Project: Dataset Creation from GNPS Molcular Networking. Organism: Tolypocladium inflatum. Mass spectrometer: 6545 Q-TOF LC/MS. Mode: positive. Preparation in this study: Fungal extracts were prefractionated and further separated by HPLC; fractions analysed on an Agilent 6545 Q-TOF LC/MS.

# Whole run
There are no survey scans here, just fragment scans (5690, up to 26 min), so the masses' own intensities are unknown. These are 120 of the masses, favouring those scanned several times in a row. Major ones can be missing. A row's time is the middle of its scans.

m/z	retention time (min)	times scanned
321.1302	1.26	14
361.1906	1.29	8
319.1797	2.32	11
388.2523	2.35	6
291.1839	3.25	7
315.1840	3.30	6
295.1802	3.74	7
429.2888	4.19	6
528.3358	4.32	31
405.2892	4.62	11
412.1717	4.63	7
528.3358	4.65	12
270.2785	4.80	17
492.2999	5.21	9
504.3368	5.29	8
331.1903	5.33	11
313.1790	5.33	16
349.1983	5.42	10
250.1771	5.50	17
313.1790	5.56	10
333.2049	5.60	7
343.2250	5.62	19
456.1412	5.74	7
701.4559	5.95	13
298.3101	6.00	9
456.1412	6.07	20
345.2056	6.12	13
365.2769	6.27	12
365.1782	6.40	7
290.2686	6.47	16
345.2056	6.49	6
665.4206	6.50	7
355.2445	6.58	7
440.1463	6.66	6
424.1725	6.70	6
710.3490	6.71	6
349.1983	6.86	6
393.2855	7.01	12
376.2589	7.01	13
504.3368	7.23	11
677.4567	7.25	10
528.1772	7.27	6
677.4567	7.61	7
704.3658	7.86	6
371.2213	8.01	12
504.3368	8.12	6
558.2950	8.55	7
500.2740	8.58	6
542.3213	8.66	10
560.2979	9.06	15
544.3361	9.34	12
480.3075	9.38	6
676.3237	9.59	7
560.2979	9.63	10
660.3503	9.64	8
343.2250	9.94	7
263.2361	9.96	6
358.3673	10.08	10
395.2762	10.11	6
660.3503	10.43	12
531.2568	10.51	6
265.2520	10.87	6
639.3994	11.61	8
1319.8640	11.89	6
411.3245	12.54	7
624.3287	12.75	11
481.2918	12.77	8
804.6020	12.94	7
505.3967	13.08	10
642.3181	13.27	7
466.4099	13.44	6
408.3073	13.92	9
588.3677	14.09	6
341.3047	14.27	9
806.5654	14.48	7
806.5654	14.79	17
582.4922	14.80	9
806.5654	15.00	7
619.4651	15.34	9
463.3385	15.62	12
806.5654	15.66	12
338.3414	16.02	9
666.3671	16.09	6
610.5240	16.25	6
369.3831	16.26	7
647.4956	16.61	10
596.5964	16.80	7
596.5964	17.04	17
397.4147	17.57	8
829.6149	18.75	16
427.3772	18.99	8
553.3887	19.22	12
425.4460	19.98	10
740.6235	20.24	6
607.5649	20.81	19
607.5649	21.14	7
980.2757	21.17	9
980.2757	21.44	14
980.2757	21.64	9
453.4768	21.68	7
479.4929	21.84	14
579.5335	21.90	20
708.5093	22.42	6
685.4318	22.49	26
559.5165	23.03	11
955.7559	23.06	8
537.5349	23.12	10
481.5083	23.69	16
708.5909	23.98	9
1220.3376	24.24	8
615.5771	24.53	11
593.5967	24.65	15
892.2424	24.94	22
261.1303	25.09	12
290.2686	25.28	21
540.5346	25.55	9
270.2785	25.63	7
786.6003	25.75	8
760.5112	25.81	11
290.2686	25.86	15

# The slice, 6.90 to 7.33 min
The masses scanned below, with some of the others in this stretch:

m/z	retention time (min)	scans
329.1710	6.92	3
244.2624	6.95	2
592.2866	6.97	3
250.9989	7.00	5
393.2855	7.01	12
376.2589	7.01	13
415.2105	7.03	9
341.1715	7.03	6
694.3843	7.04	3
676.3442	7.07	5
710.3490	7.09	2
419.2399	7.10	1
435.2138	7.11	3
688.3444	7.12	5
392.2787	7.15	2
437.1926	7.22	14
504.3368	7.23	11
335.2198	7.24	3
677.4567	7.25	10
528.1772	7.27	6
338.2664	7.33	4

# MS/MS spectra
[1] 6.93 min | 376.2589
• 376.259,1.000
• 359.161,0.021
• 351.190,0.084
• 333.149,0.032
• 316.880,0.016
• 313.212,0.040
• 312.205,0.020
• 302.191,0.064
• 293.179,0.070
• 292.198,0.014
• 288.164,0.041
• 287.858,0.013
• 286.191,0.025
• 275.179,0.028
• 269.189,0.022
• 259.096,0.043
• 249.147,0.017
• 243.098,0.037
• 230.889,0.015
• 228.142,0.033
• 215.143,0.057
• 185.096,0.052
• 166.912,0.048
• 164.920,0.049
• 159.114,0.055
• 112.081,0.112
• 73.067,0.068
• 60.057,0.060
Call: Tentative composition C21H34N3O3+. A better scan would help confirm this.

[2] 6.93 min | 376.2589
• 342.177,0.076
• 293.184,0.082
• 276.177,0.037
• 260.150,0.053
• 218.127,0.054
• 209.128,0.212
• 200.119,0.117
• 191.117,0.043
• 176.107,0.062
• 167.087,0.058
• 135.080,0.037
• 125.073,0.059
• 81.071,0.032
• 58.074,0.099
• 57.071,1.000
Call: [M+H]+ of C21H33N3O3; best candidate, uncertain: CC(C)(C)C(=O)Nc1cc(NC(=O)C(C)(C)C)cc(NC(=O)C(C)(C)C)c1. A better scan would help confirm this. Confidence 0.52.
Annotated peaks:
  57.071: C4H9+
  176.107: C11H14NO+
  200.119: C12H14N3+ loss of C9H20O3
Structure candidates for C21H33N3O3 [M+H]+, most likely first:
  CC(C)(C)C(=O)Nc1cc(NC(=O)C(C)(C)C)cc(NC(=O)C(C)(C)C)c1 (52%)
  something else (48%)

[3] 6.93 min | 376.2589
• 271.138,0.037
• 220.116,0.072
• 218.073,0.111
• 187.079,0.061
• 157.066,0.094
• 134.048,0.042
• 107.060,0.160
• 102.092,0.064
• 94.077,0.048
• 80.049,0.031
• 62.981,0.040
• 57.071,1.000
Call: Likely formula C21H33N3O3 ([M+H]+, ion C21H34N3O3+). A better scan would help confirm this. Confidence 0.77.
Annotated peaks:
  57.071: C4H9+
  102.092: C5H12NO+
  107.060: C6H7N2+
  157.066: C11H9O+
Structure candidates for C21H33N3O3 [M+H]+, most likely first:
  CC(C)(C)C(=O)Nc1cc(NC(=O)C(C)(C)C)cc(NC(=O)C(C)(C)C)c1 (19%)
  something else (81%)

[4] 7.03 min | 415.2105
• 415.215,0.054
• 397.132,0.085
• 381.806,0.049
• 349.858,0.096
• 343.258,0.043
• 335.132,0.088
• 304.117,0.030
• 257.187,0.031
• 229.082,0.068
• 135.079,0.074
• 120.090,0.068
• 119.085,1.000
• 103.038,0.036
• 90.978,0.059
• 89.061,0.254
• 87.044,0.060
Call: Composition C24H31O6+; not identified further. Confidence 0.92.
Annotated peaks:
  87.044: C4H7O2+
  119.085: C9H11+
  415.215: C24H31O6+ (precursor)

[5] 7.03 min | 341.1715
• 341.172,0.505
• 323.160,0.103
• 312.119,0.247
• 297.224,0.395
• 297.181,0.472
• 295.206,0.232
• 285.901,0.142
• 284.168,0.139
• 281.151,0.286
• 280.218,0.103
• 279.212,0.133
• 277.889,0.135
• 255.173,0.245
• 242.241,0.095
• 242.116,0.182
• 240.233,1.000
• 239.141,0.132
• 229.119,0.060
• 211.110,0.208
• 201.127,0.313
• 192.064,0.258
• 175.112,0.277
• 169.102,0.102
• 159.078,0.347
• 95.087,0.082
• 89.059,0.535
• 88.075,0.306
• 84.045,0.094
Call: Precursor loses C2H4O2 to 281.151, C3H2O3 to 255.173. Fragments with one fitting formula: 169.102 C13H13+, 89.059 C4H9O2+, 84.045 C4H6NO+.

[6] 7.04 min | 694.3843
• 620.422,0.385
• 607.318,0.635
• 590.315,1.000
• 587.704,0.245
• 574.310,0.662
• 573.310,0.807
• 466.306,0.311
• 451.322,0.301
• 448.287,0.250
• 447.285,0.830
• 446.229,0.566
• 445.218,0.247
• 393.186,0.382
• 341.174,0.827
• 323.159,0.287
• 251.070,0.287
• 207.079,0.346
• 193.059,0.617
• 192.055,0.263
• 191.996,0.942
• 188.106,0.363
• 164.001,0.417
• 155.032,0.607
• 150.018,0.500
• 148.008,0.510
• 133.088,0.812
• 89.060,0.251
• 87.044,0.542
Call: Fragments with one fitting formula: 89.060 C4H9O2+, 87.044 C4H7O2+.

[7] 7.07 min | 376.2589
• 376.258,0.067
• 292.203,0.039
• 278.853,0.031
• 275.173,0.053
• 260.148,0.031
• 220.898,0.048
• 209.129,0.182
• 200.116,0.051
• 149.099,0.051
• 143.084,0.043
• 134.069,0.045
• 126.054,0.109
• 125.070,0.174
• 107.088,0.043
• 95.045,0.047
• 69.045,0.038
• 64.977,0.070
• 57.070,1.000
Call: [M+H]+ of C21H33N3O3; best candidate, uncertain: CC(C)(C)C(=O)Nc1cc(NC(=O)C(C)(C)C)cc(NC(=O)C(C)(C)C)c1. A better scan would help confirm this. Confidence 0.52.
Annotated peaks:
  57.070: C4H9+
  126.054: C6H8NO2+
  209.129: C11H17N2O2+ loss of C10H17NO
  376.258: C21H34N3O3+ (precursor)
Structure candidates for C21H33N3O3 [M+H]+, most likely first:
  CC(C)(C)C(=O)Nc1cc(NC(=O)C(C)(C)C)cc(NC(=O)C(C)(C)C)c1 (52%)
  something else (48%)

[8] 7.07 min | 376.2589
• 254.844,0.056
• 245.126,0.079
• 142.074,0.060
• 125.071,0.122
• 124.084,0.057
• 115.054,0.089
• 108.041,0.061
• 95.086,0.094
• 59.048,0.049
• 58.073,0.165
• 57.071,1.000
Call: Tentative composition C21H34N3O3+. Confidence 0.55.
Annotated peaks:
  57.071: C4H9+
  95.086: C7H11+
  115.054: C9H7+
  125.071: C6H9N2O+

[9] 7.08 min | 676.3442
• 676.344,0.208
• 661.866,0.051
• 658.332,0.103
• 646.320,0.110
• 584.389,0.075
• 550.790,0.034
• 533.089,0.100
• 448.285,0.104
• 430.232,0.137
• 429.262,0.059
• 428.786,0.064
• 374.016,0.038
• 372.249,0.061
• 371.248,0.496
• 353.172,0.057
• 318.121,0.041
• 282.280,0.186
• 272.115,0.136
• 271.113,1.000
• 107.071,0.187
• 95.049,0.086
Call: Level 4: C33H45F3N7O5+.
Annotated peaks:
  95.049: C6H7O+
  107.071: C4H11O3+
  282.280: C18H36NO+
  658.332: C33H43F3N7O4+ loss of H2O
  676.344: C33H45F3N7O5+ (precursor)

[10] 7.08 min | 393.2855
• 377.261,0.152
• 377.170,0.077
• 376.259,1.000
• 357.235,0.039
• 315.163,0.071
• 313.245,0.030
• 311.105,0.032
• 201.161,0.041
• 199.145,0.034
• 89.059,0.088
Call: Comes out with scan 2, and together they fit one molecule, C21H33N3O3, as [M+H]+ there and [M+NH4]+ here. So this ion is probably C21H37N4O3+.
Annotated peaks:
  201.161: C10H21N2O2+ loss of C11H16N2O
  376.259: C21H34N3O3+ loss of NH3

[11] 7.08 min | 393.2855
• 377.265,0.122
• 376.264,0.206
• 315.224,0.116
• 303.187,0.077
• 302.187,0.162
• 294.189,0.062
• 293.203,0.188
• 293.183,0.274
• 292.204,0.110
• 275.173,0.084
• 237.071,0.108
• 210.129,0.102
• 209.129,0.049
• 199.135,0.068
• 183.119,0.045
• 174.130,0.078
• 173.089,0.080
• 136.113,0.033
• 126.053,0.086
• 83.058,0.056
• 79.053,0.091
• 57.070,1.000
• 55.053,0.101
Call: Appears at about the same time as scan 2, and together they fit one molecule, C21H33N3O3, as [M+H]+ there and [M+NH4]+ here. That would make the ion C21H37N4O3+.
Annotated peaks:
  55.053: C4H7+
  57.070: C4H9+
  209.129: C11H17N2O2+ loss of C10H20N2O
  210.129: C15H16N+
  293.203: C20H25N2+

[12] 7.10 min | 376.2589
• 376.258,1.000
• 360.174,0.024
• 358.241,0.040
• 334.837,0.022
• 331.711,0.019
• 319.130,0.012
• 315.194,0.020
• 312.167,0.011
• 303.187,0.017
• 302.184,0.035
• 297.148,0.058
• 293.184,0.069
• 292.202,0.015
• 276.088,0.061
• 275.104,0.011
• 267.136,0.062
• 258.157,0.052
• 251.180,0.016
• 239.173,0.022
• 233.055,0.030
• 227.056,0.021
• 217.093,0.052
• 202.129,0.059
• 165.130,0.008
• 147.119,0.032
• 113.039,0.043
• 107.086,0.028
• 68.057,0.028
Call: Tentative composition C21H34N3O3+. A better scan would help confirm this.

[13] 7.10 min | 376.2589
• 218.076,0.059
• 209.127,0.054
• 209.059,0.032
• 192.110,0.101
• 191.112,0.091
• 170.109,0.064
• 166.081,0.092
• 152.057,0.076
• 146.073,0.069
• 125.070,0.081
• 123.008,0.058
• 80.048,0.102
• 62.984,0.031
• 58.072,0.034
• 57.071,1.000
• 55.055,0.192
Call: Likely formula C21H33N3O3 ([M+H]+, ion C21H34N3O3+). A better scan would help confirm this. Confidence 0.77.
Annotated peaks:
  55.055: C4H7+
  57.071: C4H9+
Structure candidates for C21H33N3O3 [M+H]+, most likely first:
  CC(C)(C)C(=O)Nc1cc(NC(=O)C(C)(C)C)cc(NC(=O)C(C)(C)C)c1 (19%)
  something else (81%)

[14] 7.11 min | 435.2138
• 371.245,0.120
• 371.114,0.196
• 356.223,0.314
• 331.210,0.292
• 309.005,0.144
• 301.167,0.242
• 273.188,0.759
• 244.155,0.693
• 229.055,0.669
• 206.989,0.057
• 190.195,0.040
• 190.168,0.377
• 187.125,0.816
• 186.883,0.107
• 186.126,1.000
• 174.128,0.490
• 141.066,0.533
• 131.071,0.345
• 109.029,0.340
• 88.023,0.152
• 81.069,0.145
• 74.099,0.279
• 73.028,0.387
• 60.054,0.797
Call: Fragments with one fitting formula: 174.128 C12H16N+, 141.066 C6H9N2O2+, 109.029 C6H5O2+, 73.028 C3H5O2+.

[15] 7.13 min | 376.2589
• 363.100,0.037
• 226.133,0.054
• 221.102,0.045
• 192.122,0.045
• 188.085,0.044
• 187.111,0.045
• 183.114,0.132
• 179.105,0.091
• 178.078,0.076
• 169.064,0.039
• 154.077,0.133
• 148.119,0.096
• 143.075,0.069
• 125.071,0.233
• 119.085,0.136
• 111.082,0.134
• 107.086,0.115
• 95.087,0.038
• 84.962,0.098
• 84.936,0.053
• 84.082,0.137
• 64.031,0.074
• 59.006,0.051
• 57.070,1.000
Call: Tentative composition C21H34N3O3+. Confidence 0.51.
Annotated peaks:
  57.070: C4H9+
  107.086: C8H11+
  119.085: C9H11+
  125.071: C6H9N2O+
  187.111: C13H15O+ loss of C8H19N3O2

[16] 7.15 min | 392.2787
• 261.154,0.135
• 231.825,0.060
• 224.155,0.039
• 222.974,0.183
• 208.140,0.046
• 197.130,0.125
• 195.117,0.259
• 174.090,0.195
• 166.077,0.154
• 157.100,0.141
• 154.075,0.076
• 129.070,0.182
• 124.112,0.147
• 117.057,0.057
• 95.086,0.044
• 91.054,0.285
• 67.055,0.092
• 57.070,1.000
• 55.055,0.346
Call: Composition C23H38NO4+; not identified further. Confidence 0.90.
Annotated peaks:
  55.055: C4H7+
  57.070: C4H9+
  67.055: C5H7+
  91.054: C7H7+
  95.086: C7H11+
  124.112: C8H14N+
  129.070: C10H9+
  166.077: C13H10+•
  195.117: C15H15+

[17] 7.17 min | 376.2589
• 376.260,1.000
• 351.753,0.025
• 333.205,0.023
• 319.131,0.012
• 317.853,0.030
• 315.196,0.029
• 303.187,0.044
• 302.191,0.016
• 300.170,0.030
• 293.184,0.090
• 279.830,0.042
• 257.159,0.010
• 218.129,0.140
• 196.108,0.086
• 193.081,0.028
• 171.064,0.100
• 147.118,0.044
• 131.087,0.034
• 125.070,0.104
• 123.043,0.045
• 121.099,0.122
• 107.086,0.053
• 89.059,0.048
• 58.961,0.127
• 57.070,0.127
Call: Likely formula C21H33N3O3 ([M+H]+, ion C21H34N3O3+). A better scan would help confirm this. Confidence 0.77.
Annotated peaks:
  57.070: C4H9+
  107.086: C8H11+
  123.043: C5H5N3O+•
  131.087: C10H11+
  147.118: C11H15+
  171.064: C6H9N3O3+•
  196.108: C9H14N3O2+ loss of C12H20O
  218.129: C12H16N3O+ loss of C9H18O2
  315.196: C20H27O3+ loss of CH7N3
  333.205: C18H27N3O3+•
  376.260: C21H34N3O3+ (precursor)
Structure candidates for C21H33N3O3 [M+H]+, most likely first:
  CC(C)(C)C(=O)Nc1cc(NC(=O)C(C)(C)C)cc(NC(=O)C(C)(C)C)c1 (19%)
  something else (81%)

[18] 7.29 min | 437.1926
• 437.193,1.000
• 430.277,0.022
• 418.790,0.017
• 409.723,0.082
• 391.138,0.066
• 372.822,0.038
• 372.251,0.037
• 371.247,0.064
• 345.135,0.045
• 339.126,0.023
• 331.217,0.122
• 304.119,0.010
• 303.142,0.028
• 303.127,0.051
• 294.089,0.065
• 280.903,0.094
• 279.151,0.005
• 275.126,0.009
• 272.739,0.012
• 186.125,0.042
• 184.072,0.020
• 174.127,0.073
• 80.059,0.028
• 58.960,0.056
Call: Tentative composition C24H30NaO6+. A better scan would help confirm this.

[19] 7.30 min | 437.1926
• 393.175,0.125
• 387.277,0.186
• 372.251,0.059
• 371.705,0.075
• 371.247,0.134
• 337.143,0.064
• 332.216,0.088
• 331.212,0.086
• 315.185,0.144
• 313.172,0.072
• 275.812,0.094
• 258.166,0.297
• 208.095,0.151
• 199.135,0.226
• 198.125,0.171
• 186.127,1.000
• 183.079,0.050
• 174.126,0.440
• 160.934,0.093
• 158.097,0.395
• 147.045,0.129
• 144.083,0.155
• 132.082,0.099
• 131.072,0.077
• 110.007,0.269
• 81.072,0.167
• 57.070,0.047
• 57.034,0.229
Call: Tentative composition C24H30NaO6+. A better scan would help confirm this. Much of the strong signal is not assigned to this ion.

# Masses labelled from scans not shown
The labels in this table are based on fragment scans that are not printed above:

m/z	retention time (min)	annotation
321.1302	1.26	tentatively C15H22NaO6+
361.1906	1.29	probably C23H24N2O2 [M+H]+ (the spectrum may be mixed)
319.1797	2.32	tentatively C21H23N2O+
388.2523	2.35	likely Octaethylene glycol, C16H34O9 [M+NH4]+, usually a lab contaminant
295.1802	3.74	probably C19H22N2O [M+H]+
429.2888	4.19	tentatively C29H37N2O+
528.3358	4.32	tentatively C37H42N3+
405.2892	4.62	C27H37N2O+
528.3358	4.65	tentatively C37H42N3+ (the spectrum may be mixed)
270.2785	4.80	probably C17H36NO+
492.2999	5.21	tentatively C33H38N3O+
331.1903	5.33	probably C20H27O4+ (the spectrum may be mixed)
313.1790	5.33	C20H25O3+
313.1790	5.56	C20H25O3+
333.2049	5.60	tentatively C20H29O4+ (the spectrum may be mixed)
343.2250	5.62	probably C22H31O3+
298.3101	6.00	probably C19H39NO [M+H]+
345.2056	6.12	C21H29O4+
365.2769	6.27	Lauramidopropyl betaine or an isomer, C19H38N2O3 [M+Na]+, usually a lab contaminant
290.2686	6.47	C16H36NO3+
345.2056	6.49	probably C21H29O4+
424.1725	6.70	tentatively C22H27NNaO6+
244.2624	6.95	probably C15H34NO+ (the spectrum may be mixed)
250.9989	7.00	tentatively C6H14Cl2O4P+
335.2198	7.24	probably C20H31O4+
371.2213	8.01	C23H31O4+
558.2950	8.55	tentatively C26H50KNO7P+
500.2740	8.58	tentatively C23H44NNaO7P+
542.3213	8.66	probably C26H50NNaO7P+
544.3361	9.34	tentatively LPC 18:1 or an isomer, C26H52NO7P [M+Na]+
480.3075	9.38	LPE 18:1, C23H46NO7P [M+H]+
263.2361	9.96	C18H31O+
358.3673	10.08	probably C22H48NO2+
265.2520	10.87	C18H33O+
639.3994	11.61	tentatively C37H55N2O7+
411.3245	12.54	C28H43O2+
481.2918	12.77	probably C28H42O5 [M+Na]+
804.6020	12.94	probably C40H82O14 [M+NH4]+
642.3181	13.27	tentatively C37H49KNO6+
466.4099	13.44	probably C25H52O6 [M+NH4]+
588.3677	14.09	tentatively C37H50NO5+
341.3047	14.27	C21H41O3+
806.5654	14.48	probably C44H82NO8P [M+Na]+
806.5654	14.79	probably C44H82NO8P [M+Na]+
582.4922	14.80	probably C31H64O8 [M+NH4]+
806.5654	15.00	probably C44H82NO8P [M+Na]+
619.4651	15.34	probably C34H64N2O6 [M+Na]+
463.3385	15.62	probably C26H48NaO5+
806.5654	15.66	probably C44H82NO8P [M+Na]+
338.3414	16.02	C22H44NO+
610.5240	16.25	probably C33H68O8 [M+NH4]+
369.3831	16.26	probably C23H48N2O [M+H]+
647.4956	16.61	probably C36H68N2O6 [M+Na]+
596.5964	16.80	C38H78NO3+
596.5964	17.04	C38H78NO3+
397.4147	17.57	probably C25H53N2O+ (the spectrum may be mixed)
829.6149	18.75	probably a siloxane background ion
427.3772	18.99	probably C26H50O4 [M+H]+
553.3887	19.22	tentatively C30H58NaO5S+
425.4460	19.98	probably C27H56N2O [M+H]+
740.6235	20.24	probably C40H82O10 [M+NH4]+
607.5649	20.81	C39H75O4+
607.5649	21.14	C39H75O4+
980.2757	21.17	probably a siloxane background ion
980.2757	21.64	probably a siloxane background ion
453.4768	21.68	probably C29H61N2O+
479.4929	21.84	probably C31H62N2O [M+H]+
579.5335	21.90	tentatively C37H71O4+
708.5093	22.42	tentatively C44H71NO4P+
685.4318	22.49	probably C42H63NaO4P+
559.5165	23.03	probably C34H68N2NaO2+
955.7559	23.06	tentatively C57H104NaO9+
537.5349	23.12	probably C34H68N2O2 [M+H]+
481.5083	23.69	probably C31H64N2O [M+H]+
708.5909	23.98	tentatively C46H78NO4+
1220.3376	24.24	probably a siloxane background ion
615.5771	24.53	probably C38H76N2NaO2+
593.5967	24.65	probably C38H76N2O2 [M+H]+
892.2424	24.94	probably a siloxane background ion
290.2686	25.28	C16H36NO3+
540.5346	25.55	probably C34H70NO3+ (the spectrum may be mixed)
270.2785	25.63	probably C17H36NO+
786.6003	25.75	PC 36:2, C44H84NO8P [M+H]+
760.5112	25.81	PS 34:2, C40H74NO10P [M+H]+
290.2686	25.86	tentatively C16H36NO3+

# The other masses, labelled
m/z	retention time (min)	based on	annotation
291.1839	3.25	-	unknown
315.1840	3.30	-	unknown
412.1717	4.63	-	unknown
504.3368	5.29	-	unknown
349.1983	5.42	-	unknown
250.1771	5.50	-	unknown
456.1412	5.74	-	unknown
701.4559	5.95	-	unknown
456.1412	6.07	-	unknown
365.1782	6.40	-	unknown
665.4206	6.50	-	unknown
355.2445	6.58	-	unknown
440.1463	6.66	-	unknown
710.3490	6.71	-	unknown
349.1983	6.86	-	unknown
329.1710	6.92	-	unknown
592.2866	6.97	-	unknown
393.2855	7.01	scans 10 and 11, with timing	probably [M+NH4]+ of the molecule that gives 376.2589 (C21H33N3O3), usually a lab contaminant
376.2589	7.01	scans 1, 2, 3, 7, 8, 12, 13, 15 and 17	tentatively CC(C)(C)C(=O)Nc1cc(NC(=O)C(C)(C)C)cc(NC(=O)C(C)(C)C)c1, C21H33N3O3 [M+H]+, usually a lab contaminant
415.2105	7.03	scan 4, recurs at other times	C24H31O6+ (perhaps background, or a peak's tail)
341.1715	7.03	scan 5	unknown
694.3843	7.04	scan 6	unknown
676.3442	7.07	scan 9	C33H45F3N7O5+
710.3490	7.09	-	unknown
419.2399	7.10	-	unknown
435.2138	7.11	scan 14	unknown
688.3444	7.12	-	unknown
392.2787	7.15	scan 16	C23H38NO4+
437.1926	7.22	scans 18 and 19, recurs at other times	tentatively C24H30NaO6+ (perhaps background, or a peak's tail)
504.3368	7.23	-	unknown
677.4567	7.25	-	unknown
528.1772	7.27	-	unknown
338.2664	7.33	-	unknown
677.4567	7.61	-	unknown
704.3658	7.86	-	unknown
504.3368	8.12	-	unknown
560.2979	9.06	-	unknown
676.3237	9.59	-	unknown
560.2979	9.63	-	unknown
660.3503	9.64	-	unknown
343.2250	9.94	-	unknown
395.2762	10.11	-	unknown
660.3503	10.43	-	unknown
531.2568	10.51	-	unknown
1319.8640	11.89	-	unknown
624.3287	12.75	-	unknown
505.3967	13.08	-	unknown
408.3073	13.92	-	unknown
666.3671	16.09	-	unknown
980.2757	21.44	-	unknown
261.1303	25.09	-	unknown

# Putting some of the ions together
- At 7.01 min, 2 masses probably come from one molecule, tentatively CC(C)(C)C(=O)Nc1cc(NC(=O)C(C)(C)C)cc(NC(=O)C(C)(C)C)c1 (C21H33N3O3), usually a lab contaminant: 376.2589 [M+H]+ and 393.2855 [M+NH4]+.